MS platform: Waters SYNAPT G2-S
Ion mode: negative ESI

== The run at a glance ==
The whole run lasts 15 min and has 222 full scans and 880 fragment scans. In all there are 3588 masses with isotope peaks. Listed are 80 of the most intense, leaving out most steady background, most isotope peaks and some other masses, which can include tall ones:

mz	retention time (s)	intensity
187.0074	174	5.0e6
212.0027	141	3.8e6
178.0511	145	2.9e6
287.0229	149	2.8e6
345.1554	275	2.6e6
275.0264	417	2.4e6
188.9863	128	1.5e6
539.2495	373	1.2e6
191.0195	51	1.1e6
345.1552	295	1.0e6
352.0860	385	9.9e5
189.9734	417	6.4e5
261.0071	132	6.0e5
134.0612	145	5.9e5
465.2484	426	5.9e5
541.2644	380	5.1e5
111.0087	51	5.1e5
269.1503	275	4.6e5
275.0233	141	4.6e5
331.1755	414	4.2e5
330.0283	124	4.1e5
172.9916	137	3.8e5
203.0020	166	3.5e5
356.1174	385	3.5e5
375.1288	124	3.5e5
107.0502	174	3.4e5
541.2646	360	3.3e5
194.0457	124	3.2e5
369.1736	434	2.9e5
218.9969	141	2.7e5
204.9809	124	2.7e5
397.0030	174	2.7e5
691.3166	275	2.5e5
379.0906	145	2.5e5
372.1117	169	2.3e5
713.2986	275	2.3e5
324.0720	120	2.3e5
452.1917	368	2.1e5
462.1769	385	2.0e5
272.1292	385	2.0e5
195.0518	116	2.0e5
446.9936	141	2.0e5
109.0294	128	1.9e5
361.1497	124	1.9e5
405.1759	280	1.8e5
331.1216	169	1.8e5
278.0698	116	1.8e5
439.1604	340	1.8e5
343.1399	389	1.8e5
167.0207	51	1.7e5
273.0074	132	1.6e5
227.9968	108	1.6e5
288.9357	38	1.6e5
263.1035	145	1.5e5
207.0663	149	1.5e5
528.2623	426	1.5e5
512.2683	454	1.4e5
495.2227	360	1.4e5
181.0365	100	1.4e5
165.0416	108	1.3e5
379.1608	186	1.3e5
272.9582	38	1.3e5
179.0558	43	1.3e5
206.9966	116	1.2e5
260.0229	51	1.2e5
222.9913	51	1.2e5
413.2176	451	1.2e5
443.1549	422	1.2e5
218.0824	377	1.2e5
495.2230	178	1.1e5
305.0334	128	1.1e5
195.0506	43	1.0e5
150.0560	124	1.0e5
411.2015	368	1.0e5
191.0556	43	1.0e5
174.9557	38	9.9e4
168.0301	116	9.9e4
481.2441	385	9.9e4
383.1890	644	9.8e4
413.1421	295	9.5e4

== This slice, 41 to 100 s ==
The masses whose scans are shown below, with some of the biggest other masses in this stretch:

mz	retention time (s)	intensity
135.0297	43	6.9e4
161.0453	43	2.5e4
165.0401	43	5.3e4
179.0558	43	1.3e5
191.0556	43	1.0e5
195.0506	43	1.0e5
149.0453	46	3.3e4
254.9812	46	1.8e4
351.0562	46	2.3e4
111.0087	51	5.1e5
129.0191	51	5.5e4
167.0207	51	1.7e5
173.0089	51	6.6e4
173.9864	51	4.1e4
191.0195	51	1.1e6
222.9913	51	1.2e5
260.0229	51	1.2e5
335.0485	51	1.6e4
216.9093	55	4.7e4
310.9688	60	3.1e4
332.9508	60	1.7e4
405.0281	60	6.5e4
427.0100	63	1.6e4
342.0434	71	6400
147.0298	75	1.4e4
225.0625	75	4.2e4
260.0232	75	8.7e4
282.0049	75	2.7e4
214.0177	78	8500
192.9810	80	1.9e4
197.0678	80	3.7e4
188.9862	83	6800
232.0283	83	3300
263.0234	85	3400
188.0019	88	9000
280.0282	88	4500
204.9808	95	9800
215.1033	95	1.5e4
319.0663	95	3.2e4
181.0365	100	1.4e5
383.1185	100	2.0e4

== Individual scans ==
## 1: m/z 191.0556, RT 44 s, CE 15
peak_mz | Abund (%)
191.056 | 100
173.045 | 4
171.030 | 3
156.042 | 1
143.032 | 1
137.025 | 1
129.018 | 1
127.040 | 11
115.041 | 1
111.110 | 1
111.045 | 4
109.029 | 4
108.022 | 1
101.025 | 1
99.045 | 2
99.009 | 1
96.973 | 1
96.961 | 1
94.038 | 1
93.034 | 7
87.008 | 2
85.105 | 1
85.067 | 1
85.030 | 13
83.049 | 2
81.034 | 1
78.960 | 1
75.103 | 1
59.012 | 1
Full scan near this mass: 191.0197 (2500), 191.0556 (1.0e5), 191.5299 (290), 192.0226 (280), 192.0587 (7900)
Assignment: Neutral formula C7H12O6 ([M-H]-); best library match Quinic acid, SMILES O=C(O)C1(O)CC(O)C(O)C(O)C1. No standard was run, so an isomer is possible. Belongs to Organic oxygen compounds / Organooxygen compounds.
Peak assignments:
  81.034: C5H5O- loss of C2H6O5
  83.049: C5H7O- loss of C2H4O5
  85.030: C4H5O2- loss of C3H6O4
  87.008: C3H3O3- loss of C4H8O3
  93.034: C6H5O-
  99.009: C4H3O3- loss of C3H8O3
  99.045: C5H7O2- loss of C2H4O4
  109.029: C6H5O2-
  111.045: C6H7O2- loss of CH4O4
  115.041: C5H7O3- loss of C2H4O3
  127.040: C6H7O3- loss of CH2O2 + H2O
  137.025: C7H5O3- loss of 3 H2O
  173.045: C7H9O5- loss of H2O
  191.056: C7H11O6- (precursor)

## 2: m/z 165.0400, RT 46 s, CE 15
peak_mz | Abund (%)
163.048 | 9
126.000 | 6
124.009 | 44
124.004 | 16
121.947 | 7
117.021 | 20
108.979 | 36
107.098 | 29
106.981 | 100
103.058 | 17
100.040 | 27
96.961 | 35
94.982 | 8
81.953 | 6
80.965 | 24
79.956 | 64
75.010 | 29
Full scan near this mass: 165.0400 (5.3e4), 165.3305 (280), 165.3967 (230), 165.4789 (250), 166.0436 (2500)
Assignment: Best ion formula, uncertain: C5H9O6-. Some main peaks are unassigned, so the spectrum may be mixed.

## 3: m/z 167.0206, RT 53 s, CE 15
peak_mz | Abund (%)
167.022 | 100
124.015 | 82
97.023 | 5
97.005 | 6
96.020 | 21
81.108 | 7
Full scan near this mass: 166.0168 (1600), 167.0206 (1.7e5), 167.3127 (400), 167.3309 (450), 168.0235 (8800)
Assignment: The ion is C5H3N4O3-. Class: Imidazopyrimidines.
Peak assignments:
  96.020: C3H2N3O- loss of C2HNO2
  97.005: C3HN2O2- loss of C2H2N2O
  124.015: C4H2N3O2- loss of HNCO
  167.022: C5H3N4O3- (precursor)

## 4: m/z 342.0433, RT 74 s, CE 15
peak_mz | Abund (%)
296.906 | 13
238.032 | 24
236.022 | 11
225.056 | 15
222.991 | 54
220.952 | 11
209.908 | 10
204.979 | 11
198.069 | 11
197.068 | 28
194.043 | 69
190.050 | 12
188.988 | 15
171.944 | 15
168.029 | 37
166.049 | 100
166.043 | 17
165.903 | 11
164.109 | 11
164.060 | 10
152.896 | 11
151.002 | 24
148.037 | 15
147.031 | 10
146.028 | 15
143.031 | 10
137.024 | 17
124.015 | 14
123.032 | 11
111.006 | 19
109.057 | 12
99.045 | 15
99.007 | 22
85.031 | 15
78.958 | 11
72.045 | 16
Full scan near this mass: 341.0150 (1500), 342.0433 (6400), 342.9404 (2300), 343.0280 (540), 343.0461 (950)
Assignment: Candidate ion formulas, none certain: C9H16N3O7S2- 0.24.

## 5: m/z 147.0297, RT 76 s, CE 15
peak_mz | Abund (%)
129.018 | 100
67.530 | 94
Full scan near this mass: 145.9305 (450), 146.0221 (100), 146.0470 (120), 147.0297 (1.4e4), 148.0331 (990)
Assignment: Best ion formula, uncertain: C5H7O5-. This scan alone may not settle the call.

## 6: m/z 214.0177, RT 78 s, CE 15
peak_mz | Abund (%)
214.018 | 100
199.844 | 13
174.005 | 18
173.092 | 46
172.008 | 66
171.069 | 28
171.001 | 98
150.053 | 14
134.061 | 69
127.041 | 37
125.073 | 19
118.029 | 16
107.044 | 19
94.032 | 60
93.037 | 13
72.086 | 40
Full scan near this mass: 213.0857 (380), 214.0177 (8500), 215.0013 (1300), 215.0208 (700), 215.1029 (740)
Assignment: C8H8NO4S-; most likely C8H9NO4S as [M-H]-. No structure assigned. This scan alone may not settle the call.
Peak assignments:
  118.029: C7H4NO- loss of CH4O3S
  127.041: C6H7O3- loss of C2HNOS
  134.061: C8H8NO- loss of SO3
  172.008: C6H6NO3S- loss of C2H2O
  214.018: C8H8NO4S- (precursor)
Candidates for C8H9NO4S [M-H]-, with the chance of each:
  4-acetamidobenzenesulfonic acid, CC(=O)Nc1ccc(S(=O)(=O)O)cc1 33%
  methyl 4-sulfamoylbenzoate, COC(=O)c1ccc(S(N)(=O)=O)cc1 4%
  not listed 63%

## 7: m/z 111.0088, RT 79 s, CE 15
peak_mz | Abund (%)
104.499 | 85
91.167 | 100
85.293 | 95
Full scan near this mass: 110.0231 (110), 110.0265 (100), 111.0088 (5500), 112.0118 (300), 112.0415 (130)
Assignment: Best ion formula, uncertain: C5H3O3-. This scan alone may not settle the call. Some main peaks are unassigned, so the spectrum may be mixed.

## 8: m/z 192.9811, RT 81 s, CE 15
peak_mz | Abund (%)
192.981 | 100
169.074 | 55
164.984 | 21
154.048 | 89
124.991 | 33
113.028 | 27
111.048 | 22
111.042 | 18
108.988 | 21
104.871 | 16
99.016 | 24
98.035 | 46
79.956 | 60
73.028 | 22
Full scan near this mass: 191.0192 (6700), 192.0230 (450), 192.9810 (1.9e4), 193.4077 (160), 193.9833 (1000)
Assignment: The ion is C5H5O6S-. This scan alone may not settle the call. Some main peaks are unassigned, so the spectrum may be mixed.

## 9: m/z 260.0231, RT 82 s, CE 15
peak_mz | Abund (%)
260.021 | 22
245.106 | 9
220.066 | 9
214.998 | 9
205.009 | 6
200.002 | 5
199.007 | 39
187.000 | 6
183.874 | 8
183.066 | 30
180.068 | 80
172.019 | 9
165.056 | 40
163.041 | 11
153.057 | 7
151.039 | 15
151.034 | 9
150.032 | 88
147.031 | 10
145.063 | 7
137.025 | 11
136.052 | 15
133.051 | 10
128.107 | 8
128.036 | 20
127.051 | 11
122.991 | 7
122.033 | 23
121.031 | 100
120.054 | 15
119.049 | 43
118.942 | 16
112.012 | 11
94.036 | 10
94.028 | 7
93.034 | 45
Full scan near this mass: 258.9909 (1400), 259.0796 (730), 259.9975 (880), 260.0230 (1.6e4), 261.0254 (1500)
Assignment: Best ion formula, uncertain: C9H10NO6S-.
Peak assignments:
  93.034: C6H5O- loss of C3H5NO5S
  119.049: C8H7O- loss of CH3NO5S
  121.031: C7H5O2- loss of C2H5NO4S
  128.036: C5H6NO3- loss of C4H4O3S
  137.025: C7H5O3- loss of C2H5NO3S
  147.031: C5H7O5- loss of C4H3NOS
  151.039: C8H7O3- loss of CH3NO3S
  153.057: C8H9O3- loss of CHNO3S
  163.041: C9H7O3- loss of H3NO3S
  165.056: C9H9O3- loss of HNO3S
  180.068: C9H10NO3- loss of SO3
  199.007: C8H7O4S- loss of CH3NO2
  200.002: C7H6NO4S- loss of C2H4O2
  260.021: C9H10NO6S- (precursor)

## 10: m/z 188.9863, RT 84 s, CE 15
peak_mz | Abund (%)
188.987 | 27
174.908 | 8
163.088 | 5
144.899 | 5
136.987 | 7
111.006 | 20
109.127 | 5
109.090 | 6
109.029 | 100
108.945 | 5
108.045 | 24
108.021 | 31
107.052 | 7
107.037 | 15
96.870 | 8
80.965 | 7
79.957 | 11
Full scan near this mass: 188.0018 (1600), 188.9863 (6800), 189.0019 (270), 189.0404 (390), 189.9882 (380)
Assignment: C6H5O5S-; most likely C6H6O5S as [M-H]-. No structure assigned. This scan alone may not settle the call.
Peak assignments:
  80.965: HO3S- loss of C6H4O2
  109.029: C6H5O2- loss of SO3
  188.987: C6H5O5S- (precursor)
Candidates for C6H6O5S [M-H]-, with the chance of each:
  Dobesilic acid, O=S(=O)(O)c1cc(O)ccc1O 35%
  Quinol sulfate, O=S(=O)(O)Oc1ccc(O)cc1 9%
  2,3-dihydroxybenzenesulfonic acid, O=S(=O)(O)c1cccc(O)c1O 4%
  not listed 52%

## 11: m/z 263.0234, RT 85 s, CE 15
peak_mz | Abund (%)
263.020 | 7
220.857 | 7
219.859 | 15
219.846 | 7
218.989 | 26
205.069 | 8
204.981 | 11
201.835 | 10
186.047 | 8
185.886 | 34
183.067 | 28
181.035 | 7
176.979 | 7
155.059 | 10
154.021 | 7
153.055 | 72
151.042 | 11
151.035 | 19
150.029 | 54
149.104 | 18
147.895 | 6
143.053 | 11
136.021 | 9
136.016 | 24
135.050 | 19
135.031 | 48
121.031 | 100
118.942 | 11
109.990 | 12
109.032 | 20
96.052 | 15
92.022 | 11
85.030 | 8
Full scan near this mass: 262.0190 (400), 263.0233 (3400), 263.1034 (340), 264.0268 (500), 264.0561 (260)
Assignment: Losses from the precursor: SO3 to 183.067.

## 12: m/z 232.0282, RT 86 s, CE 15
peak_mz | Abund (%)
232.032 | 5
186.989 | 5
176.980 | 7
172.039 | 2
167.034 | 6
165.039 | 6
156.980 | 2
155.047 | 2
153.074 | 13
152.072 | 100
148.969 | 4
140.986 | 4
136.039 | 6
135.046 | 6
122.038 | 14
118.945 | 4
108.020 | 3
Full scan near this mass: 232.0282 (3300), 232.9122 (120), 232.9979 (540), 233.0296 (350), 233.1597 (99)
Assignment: C8H10NO5S-; most likely C8H11NO5S as [M-H]-. No structure assigned. Class: Organic sulfuric acids and derivatives.
Peak assignments:
  135.046: C8H7O2- loss of H3NO3S
  136.039: C7H6NO2- loss of CH4O3S
  140.986: C2H5O5S- loss of C6H5N
  152.072: C8H10NO2- loss of SO3
  167.034: C8H7O4- loss of H3NOS
Candidates for C8H11NO5S [M-H]-, with the chance of each:
  dopamine 3-O-sulfate, NCCc1ccc(O)c(OS(=O)(=O)O)c1 10%
  dopamine 4-O-sulfate, NCCc1ccc(OS(=O)(=O)O)c(O)c1 9%
  not listed 81%

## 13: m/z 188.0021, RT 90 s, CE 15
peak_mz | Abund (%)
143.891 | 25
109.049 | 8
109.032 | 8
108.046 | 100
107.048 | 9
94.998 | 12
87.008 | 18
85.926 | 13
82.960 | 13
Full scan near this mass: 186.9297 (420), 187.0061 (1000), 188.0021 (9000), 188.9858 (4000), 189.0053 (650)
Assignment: Best ion formula, uncertain: C6H6NO4S-.
Peak assignments:
  87.008: C3H3O3- loss of C3H3NOS
  108.046: C6H6NO- loss of SO3

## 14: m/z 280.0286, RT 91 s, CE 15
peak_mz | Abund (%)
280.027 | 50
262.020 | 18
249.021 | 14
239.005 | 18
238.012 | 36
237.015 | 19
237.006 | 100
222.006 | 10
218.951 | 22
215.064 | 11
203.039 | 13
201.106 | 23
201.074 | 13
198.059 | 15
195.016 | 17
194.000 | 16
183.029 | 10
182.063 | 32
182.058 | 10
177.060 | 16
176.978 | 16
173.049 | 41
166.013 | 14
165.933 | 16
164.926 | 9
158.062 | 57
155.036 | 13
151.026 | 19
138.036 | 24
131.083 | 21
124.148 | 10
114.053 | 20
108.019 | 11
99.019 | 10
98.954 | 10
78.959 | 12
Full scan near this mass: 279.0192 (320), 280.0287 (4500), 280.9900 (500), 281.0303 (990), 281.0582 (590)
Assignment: Losses from the precursor: H2O to 262.020.

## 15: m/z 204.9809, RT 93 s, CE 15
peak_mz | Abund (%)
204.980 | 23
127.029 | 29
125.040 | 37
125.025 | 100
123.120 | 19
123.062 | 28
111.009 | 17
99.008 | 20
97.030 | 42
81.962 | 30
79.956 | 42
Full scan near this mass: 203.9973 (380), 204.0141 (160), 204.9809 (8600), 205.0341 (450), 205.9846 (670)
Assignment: C6H5O6S-; most likely C6H6O6S as [M-H]-. No structure assigned.

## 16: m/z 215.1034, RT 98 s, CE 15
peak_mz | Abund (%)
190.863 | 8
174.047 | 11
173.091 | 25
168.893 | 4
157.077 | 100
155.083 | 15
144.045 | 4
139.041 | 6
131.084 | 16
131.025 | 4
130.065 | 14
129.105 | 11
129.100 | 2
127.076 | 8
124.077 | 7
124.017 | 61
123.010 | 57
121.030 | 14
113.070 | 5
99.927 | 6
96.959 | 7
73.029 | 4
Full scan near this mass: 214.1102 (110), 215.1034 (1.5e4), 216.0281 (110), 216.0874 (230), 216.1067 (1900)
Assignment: The ion is C9H15N2O4-. Class: Carboxylic acids and derivatives. This scan alone may not settle the call.
Peak assignments:
  73.029: C3H5O2- loss of C6H10N2O2
  121.030: C7H5O2-
  124.077: C7H10NO- loss of C2H5NO3
  127.076: C7H11O2- loss of C2H4N2O2
  131.084: C5H11N2O2- loss of C4H4O2
  139.041: C7H7O3- loss of C2H8N2O
  155.083: C7H11N2O2- loss of C2H4O2

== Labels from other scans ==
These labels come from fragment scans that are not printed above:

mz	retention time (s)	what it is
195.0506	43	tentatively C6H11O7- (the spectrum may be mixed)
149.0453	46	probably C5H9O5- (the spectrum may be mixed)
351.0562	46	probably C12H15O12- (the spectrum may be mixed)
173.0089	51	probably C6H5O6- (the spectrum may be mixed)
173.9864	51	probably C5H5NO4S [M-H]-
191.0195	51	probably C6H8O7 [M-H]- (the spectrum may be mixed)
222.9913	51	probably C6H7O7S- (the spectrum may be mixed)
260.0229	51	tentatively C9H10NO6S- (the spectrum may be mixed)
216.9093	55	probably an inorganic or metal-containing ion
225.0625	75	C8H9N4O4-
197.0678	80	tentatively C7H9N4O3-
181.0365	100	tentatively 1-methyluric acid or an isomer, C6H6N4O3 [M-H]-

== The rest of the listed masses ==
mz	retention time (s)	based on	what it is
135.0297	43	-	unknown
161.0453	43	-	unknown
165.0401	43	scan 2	tentatively C5H9O6- (the spectrum may be mixed)
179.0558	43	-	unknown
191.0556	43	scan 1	putatively Quinic acid, C7H12O6 [M-H]-
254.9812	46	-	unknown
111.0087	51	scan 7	tentatively C5H3O3- (the spectrum may be mixed)
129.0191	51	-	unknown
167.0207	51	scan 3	C5H3N4O3-
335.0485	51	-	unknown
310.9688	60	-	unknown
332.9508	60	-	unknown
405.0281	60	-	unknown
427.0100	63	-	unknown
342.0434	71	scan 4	unknown
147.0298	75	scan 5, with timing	C5H7O5-, probably an in-source fragment of the molecule that gives 260.0232 (tentatively C9H10NO6S-)
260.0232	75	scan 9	tentatively C9H10NO6S-
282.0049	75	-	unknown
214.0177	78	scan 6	probably C8H9NO4S [M-H]-
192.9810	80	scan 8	probably C5H5O6S- (the spectrum may be mixed)
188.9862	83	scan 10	probably C6H6O5S [M-H]-
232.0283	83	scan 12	probably C8H11NO5S [M-H]-
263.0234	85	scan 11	unknown
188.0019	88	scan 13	tentatively C6H6NO4S-
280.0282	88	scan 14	unknown
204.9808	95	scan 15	probably C6H6O6S [M-H]-
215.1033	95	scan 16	probably C9H15N2O4-
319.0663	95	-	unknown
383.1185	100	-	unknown